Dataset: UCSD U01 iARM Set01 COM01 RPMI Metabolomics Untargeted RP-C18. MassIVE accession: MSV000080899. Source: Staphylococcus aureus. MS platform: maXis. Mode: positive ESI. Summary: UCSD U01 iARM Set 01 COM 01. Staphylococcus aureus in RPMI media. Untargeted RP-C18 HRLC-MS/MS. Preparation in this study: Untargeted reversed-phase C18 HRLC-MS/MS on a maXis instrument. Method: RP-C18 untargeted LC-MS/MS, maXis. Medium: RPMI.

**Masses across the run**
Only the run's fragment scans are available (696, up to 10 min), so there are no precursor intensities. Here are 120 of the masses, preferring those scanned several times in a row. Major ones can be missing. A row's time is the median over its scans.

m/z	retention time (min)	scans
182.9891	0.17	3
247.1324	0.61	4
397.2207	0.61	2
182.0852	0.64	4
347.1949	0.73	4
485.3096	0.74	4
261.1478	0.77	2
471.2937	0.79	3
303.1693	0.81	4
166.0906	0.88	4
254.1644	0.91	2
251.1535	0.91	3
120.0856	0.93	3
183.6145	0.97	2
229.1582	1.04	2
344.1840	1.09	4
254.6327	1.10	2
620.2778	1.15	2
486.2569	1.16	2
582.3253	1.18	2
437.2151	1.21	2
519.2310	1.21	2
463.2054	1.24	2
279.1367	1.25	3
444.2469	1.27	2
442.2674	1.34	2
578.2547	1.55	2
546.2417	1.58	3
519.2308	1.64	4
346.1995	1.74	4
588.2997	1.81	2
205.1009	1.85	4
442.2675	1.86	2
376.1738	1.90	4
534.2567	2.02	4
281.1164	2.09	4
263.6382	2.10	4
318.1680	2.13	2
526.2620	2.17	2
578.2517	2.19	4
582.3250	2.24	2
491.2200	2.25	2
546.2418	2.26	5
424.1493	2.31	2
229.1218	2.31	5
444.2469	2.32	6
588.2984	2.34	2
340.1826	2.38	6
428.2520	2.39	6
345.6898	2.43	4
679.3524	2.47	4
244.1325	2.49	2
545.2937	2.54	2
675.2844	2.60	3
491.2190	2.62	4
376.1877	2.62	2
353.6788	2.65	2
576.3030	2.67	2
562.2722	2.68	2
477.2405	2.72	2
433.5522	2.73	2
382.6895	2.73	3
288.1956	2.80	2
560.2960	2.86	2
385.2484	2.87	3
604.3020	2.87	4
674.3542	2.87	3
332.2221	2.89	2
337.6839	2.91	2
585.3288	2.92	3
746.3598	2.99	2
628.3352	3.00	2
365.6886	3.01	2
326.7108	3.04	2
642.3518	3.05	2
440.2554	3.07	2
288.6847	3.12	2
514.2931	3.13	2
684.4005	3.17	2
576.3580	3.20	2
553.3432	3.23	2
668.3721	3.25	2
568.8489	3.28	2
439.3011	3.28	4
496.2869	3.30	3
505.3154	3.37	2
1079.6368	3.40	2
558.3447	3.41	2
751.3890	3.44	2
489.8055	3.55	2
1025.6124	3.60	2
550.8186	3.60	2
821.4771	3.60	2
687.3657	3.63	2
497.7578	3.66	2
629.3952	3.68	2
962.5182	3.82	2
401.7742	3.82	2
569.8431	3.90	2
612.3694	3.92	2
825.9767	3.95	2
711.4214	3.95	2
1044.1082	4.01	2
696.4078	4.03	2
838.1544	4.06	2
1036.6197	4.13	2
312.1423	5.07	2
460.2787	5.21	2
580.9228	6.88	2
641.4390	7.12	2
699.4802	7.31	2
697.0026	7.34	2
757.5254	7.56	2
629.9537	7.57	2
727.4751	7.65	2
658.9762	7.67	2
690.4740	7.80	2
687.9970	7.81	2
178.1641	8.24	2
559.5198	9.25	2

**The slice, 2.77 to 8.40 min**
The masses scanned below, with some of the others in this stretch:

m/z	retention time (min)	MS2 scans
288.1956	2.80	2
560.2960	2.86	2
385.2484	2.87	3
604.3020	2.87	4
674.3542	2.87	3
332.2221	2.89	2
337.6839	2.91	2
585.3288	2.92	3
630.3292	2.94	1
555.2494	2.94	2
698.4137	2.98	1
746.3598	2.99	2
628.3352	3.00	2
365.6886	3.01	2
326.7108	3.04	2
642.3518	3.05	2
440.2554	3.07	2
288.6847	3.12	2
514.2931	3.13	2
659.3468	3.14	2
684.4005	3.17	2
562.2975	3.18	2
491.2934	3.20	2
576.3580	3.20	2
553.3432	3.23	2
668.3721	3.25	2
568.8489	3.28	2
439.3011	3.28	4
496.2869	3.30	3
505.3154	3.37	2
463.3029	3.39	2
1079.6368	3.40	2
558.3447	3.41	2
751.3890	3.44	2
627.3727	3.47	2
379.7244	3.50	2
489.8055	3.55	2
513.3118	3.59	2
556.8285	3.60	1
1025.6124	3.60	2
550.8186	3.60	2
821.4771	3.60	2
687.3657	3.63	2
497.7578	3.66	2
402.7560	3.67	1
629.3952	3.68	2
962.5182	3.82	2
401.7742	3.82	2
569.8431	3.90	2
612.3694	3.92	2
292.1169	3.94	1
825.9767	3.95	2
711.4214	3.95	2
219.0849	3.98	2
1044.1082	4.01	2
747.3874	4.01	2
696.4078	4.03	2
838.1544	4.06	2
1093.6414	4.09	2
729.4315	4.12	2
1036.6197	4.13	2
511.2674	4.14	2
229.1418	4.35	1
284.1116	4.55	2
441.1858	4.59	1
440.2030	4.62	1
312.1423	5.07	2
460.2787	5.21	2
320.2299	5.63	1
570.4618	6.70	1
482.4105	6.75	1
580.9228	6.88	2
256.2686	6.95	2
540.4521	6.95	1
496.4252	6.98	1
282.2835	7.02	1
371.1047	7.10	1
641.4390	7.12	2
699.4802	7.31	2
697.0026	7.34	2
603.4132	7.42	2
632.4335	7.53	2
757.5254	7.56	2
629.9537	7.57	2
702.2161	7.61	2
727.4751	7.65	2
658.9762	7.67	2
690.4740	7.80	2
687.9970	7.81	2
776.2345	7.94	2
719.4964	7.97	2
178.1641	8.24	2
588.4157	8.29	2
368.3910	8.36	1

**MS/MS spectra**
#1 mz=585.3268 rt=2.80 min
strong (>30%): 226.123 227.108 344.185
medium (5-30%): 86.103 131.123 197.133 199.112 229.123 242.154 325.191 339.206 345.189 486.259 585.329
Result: C26H45N6O9+; most likely C26H44N6O9 as [M+H]+. No structure assigned.
Peaks:
- m/z 197.133 C15H17+
- m/z 199.112 C14H15O+
- m/z 226.123 C15H16NO+
- m/z 229.123 C15H17O2+
- m/z 242.154 C16H20NO+
- m/z 339.206 C16H27N4O4+
- m/z 585.329 precursor

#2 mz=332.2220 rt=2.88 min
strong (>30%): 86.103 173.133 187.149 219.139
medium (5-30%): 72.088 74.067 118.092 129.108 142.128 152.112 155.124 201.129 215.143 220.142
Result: Best ion formula, uncertain: C15H30N3O5+. Some main peaks are unassigned, so the spectrum may be mixed.

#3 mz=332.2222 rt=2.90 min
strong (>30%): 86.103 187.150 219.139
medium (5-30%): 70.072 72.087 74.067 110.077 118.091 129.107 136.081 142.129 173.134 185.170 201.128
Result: Best ion formula, uncertain: C15H30N3O5+. Some main peaks are unassigned, so the spectrum may be mixed.

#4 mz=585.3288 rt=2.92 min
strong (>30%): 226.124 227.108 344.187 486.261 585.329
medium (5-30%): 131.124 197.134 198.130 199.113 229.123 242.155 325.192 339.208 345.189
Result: Best ion formula, uncertain: C26H45N6O9+. A better scan would help confirm this.
Peaks:
- m/z 197.134 C15H17+
- m/z 198.130 C14H16N+
- m/z 199.113 C14H15O+
- m/z 226.124 C15H16NO+
- m/z 229.123 C15H17O2+
- m/z 242.155 C16H20NO+
- m/z 344.187 C20H26NO4+
- m/z 585.329 precursor

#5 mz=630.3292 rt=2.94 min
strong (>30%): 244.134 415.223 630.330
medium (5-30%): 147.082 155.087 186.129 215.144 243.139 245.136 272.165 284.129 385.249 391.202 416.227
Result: C30H44N7O8+; most likely C30H43N7O8 as [M+H]+. No structure assigned. Likely class: Polypeptides. A better scan would help confirm this.
Peaks:
- m/z 147.082 C10H11O+
- m/z 155.087 C12H11+
- m/z 186.129 C13H16N+
- m/z 215.144 C15H19O+
- m/z 630.330 precursor
Structure candidates for C30H43N7O8 [M+H]+, most likely first:
- 18% NCCCCC(NC(=O)C1CCC(=O)N1)C(=O)NC(Cc1ccccc1)C(=O)N1CCCC1C(=O)NC(CCC(N)=O)C(=O)O (in silico)
- 82% other

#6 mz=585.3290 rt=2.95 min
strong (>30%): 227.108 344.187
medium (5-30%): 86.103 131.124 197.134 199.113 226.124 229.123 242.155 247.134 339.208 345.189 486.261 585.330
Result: Best ion formula, uncertain: C26H45N6O9+. A better scan would help confirm this.
Peaks:
- m/z 199.113 C14H15O+
- m/z 226.124 C15H16NO+
- m/z 242.155 C16H20NO+
- m/z 247.134 C15H19O3+
- m/z 344.187 C20H26NO4+
- m/z 585.330 precursor

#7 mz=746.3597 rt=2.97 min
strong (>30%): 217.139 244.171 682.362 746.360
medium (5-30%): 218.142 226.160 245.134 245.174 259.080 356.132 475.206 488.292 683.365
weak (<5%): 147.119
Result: C35H52N7O9S+; most likely C35H51N7O9S as [M+H]+. No structure assigned. Likely class: Polypeptides.
Peaks:
- m/z 147.119 C11H15+
- m/z 746.360 precursor
Structure candidates for C35H51N7O9S [M+H]+, most likely first:
- 20% CS(=O)CCC(NC(=O)C1CCC(=O)N1)C(=O)N1CCCC1C(=O)NC(Cc1ccccc1)C(=O)N1CCCC1C(=O)NC(CCCCN)C(=O)O (in silico)
- 80% other

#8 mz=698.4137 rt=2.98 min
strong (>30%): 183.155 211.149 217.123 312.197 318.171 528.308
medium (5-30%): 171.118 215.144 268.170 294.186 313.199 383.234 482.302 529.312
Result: C32H56N7O10+; most likely C32H55N7O10 as [M+H]+. No structure assigned. Likely class: Polypeptides.
Peaks:
- m/z 171.118 C13H15+
- m/z 215.144 C15H19O+
- m/z 217.123 C14H17O2+

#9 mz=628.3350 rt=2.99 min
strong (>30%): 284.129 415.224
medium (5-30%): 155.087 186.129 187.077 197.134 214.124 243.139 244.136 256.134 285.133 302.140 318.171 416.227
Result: C27H46N7O10+; most likely C27H45N7O10 as [M+H]+. No structure assigned.
Peaks:
- m/z 186.129 C13H16N+
- m/z 243.139 C16H19O2+
Structure candidates for C27H45N7O10 [M+H]+, most likely first:
- 8% CCC(C)C(NC(=O)C(CCC(=O)O)NC(=O)CNC(=O)C1CCCN1C(=O)C(NC(=O)C(N)CC(N)=O)C(C)C)C(=O)O (in silico)
- 3% CC(C)CC(NC(=O)C(CCC(=O)O)NC(=O)CNC(=O)C1CCCN1C(=O)C(NC(=O)C(N)CC(N)=O)C(C)C)C(=O)O (in silico)
- 89% other

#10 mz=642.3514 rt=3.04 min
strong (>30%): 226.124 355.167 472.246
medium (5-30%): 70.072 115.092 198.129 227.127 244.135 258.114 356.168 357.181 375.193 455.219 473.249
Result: C28H48N7O10+; most likely C28H47N7O10 as [M+H]+. No structure assigned.
Peaks:
- m/z 357.181 C20H25N2O4+
- m/z 455.219 C25H31N2O6+

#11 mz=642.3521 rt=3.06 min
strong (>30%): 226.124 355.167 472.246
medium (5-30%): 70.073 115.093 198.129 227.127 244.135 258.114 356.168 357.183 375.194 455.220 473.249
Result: C28H48N7O10+; most likely C28H47N7O10 as [M+H]+. No structure assigned. A better scan would help confirm this.
Peaks:
- m/z 455.220 C25H31N2O6+
- m/z 472.246 C25H34N3O6+

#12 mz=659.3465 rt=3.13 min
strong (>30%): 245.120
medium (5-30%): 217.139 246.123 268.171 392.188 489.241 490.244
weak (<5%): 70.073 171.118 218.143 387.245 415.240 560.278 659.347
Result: [M+H]+ of C32H46N6O9; probably CC(NC(=O)C(N)C(C)C)C(=O)N1CCCC1C(=O)NC(Cc1ccccc1)C(=O)N1CCCC1C(=O)NC(CCC(=O)O)C(=O)O or a near isomer. Likely class: Carboxylic acids and derivatives.
Peaks:
- m/z 217.139 C7H17N6O2+
- m/z 268.171 C18H22NO+
- m/z 392.188 C24H26NO4+
- m/z 489.241 C29H33N2O5+
- m/z 659.347 precursor

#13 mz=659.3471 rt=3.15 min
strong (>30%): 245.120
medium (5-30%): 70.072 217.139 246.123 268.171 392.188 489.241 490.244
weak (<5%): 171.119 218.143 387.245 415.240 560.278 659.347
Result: [M+H]+ of C32H46N6O9; probably CC(NC(=O)C(N)C(C)C)C(=O)N1CCCC1C(=O)NC(Cc1ccccc1)C(=O)N1CCCC1C(=O)NC(CCC(=O)O)C(=O)O or a near isomer.
Peaks:
- m/z 217.139 C7H17N6O2+
- m/z 268.171 C18H22NO+
- m/z 392.188 C24H26NO4+
- m/z 659.347 precursor

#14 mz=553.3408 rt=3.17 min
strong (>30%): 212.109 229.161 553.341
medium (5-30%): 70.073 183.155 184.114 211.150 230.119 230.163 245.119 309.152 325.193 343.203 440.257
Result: C26H45N6O7+; most likely C26H44N6O7 as [M+H]+. No structure assigned.
Peaks:
- m/z 184.114 C13H14N+
- m/z 212.109 C14H14NO+
- m/z 229.161 C16H21O+
- m/z 230.119 C14H16NO2+
- m/z 309.152 C9H21N6O6+
- m/z 440.257 C25H34N3O4+
- m/z 553.341 precursor

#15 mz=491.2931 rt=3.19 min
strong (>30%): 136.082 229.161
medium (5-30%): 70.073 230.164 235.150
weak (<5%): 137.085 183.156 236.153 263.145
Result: The ion is C25H39N4O6+. Likely class: Carboxylic acids and derivatives.
Peaks:
- m/z 229.161 C16H21O+
- m/z 235.150 C18H19+
- m/z 263.145 C19H19O+

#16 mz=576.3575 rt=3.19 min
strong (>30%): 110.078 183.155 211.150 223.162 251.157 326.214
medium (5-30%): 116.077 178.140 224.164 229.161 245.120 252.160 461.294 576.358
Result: C28H46N7O6+; most likely C28H45N7O6 as [M+H]+. No structure assigned. A better scan would help confirm this.
Peaks:
- m/z 229.161 C16H21O+
- m/z 251.157 C17H19N2+
- m/z 576.358 precursor
Structure candidates for C28H45N7O6 [M+H]+, most likely first:
- 28% CC(C)CC(NC(=O)C1CCCN1C(=O)C(CC(C)C)NC(=O)C(N)Cc1cnc[nH]1)C(=O)N1CCCC1C(=O)O
- 3% CCC(C)C(NC(=O)C1CCCN1C(=O)C(NC(=O)C(N)Cc1cnc[nH]1)C(C)CC)C(=O)N1CCCC1C(=O)O (in silico)
- 69% other

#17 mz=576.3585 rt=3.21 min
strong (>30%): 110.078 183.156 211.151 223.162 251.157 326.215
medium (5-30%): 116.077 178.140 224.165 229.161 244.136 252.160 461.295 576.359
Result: C28H46N7O6+; most likely C28H45N7O6 as [M+H]+. No structure assigned. A better scan would help confirm this.
Peaks:
- m/z 229.161 C16H21O+
- m/z 251.157 C17H19N2+
Structure candidates for C28H45N7O6 [M+H]+, most likely first:
- 28% CC(C)CC(NC(=O)C1CCCN1C(=O)C(CC(C)C)NC(=O)C(N)Cc1cnc[nH]1)C(=O)N1CCCC1C(=O)O
- 3% CCC(C)C(NC(=O)C1CCCN1C(=O)C(NC(=O)C(N)Cc1cnc[nH]1)C(C)CC)C(=O)N1CCCC1C(=O)O (in silico)
- 69% other

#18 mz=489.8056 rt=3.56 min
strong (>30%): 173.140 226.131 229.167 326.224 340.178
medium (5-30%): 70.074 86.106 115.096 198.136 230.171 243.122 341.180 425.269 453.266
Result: No confident match or formula.

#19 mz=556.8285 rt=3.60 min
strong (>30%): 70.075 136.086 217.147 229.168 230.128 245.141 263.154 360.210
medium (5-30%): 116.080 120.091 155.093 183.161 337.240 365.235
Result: Not annotated.

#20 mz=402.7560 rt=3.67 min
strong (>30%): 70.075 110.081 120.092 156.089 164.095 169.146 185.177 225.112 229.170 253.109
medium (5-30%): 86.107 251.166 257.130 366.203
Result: No confident match or formula.

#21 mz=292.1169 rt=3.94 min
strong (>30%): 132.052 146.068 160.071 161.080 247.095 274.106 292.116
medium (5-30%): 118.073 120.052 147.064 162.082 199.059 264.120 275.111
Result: Precursor loses H2O to 274.106, CO to 264.120, CH3NO to 247.095.

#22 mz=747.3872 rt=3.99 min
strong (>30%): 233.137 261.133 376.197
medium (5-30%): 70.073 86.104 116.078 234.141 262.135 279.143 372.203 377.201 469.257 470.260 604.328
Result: Not annotated.

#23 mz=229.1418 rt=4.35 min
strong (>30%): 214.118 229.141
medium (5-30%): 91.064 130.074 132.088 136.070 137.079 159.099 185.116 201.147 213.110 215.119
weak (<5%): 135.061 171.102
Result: Formula candidates: C12H21O4+, score 0.09.

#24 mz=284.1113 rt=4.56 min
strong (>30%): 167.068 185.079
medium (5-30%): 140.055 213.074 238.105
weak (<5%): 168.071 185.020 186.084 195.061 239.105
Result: Precursor loses CH2O2 to 238.105. Formula candidates: C11H19NNaO6+, score 0.21.

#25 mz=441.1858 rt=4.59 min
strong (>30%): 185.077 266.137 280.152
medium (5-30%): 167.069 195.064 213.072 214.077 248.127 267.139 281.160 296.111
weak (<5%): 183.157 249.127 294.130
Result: Unassigned.

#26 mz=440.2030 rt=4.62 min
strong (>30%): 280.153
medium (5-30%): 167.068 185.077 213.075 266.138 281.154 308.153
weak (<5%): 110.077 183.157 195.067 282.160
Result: Formula candidates: C20H30N3O8+, score 0.14.

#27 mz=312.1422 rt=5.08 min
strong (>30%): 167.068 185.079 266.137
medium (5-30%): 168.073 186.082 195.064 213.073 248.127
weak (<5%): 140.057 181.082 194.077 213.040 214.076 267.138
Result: Precursor loses CH2O2 to 266.137, CH2O2 + H2O to 248.127.

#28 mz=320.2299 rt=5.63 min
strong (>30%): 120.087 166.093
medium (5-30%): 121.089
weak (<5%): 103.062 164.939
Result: No confident match or formula.

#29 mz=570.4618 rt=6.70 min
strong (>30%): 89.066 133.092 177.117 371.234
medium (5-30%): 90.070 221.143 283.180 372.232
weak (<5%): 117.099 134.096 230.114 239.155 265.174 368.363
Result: Best ion formula, uncertain: C29H64NO9+. A better scan would help confirm this. Some main peaks are unassigned, so the spectrum may be mixed.

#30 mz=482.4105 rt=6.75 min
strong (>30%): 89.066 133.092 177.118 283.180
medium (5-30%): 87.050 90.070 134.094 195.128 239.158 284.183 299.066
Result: Best ion formula, uncertain: C25H56NO7+. A better scan would help confirm this. Some main peaks are unassigned, so the spectrum may be mixed.

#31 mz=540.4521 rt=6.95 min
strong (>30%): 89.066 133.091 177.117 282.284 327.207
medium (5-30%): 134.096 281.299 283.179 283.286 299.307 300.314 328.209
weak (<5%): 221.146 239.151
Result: Best ion formula, uncertain: C28H62NO8+. Some main peaks are unassigned, so the spectrum may be mixed.

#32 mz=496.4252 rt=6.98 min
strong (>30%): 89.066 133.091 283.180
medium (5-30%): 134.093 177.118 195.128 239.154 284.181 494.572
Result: Best ion formula, uncertain: C26H58NO7+. A better scan would help confirm this. Some main peaks are unassigned, so the spectrum may be mixed.

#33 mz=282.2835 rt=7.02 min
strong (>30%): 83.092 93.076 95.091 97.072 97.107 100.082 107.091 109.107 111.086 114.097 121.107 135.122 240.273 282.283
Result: Precursor loses C2H2O to 240.273.

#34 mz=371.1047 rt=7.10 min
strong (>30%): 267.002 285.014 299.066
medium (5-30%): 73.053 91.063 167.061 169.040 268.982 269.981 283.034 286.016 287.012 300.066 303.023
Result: Likely siloxane background ion.

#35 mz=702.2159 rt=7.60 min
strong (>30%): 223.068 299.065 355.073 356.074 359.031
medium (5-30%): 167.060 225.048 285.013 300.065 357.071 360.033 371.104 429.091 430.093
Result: Likely siloxane background ion.

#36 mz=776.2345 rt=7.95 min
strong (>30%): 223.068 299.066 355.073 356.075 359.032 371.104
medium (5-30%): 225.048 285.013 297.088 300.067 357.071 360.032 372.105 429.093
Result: Likely siloxane background ion.

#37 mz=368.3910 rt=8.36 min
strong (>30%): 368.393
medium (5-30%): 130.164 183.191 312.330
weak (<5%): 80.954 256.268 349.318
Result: The ion is C24H50NO+.

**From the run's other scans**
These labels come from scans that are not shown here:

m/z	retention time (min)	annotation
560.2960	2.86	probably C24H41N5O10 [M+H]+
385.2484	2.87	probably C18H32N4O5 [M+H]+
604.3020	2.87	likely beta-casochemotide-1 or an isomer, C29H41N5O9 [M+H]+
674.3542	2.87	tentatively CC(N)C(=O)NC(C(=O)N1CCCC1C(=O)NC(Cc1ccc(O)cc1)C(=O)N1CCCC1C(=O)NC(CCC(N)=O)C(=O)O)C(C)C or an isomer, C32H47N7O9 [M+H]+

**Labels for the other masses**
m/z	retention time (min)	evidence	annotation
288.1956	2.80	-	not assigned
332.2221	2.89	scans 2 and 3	tentatively C15H30N3O5+ (the spectrum may be mixed)
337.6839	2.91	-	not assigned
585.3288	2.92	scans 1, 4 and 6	probably C26H44N6O9 [M+H]+
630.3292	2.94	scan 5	probably C30H43N7O8 [M+H]+
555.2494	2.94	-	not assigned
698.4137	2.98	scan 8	probably C32H55N7O10 [M+H]+
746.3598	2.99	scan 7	probably C35H51N7O9S [M+H]+
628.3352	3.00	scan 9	probably C27H45N7O10 [M+H]+
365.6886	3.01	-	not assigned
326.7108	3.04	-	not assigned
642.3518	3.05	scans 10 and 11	probably C28H47N7O10 [M+H]+
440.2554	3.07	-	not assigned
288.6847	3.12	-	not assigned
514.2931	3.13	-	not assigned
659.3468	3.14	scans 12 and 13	likely CC(NC(=O)C(N)C(C)C)C(=O)N1CCCC1C(=O)NC(Cc1ccccc1)C(=O)N1CCCC1C(=O)NC(CCC(=O)O)C(=O)O or an isomer, C32H46N6O9 [M+H]+
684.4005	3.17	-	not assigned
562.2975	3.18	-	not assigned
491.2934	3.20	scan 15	C25H39N4O6+
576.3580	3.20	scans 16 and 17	probably C28H45N7O6 [M+H]+
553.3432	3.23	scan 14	probably C26H44N6O7 [M+H]+
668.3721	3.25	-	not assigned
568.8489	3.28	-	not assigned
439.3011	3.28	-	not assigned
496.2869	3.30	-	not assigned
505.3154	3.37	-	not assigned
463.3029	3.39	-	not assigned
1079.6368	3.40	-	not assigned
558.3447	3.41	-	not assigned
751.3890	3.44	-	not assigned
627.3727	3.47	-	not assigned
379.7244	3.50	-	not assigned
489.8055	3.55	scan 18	not assigned
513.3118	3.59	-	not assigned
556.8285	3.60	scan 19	not assigned
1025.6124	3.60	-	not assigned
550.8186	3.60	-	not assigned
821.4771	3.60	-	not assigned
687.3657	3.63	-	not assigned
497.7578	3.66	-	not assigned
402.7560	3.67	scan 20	not assigned
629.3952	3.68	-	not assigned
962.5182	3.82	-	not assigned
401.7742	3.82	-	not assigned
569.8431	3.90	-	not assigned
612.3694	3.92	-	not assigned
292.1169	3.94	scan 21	not assigned
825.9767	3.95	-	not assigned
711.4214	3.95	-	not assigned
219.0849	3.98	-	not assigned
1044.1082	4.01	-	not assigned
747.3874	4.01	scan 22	not assigned
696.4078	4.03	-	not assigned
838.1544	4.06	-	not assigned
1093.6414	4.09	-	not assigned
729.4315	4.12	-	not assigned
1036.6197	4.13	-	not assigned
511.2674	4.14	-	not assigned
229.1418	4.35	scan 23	not assigned
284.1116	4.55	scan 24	not assigned
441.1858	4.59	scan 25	not assigned
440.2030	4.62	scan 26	not assigned
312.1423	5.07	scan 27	not assigned
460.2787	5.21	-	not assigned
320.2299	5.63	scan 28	not assigned
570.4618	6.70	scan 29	tentatively C29H64NO9+ (the spectrum may be mixed)
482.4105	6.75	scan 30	tentatively C25H56NO7+ (the spectrum may be mixed)
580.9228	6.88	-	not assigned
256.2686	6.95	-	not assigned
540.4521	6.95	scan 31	tentatively C28H62NO8+ (the spectrum may be mixed)
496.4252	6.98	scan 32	tentatively C26H58NO7+ (the spectrum may be mixed)
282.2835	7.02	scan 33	not assigned
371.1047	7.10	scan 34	probably a siloxane background ion
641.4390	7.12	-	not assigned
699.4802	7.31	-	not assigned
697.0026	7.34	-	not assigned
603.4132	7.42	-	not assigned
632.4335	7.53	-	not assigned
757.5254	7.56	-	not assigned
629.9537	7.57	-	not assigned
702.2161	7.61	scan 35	probably a siloxane background ion
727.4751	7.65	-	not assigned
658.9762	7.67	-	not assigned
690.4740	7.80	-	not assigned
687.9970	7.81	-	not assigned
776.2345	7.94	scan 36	probably a siloxane background ion
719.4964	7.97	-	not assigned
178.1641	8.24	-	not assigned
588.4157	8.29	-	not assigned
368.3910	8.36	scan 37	probably C24H50NO+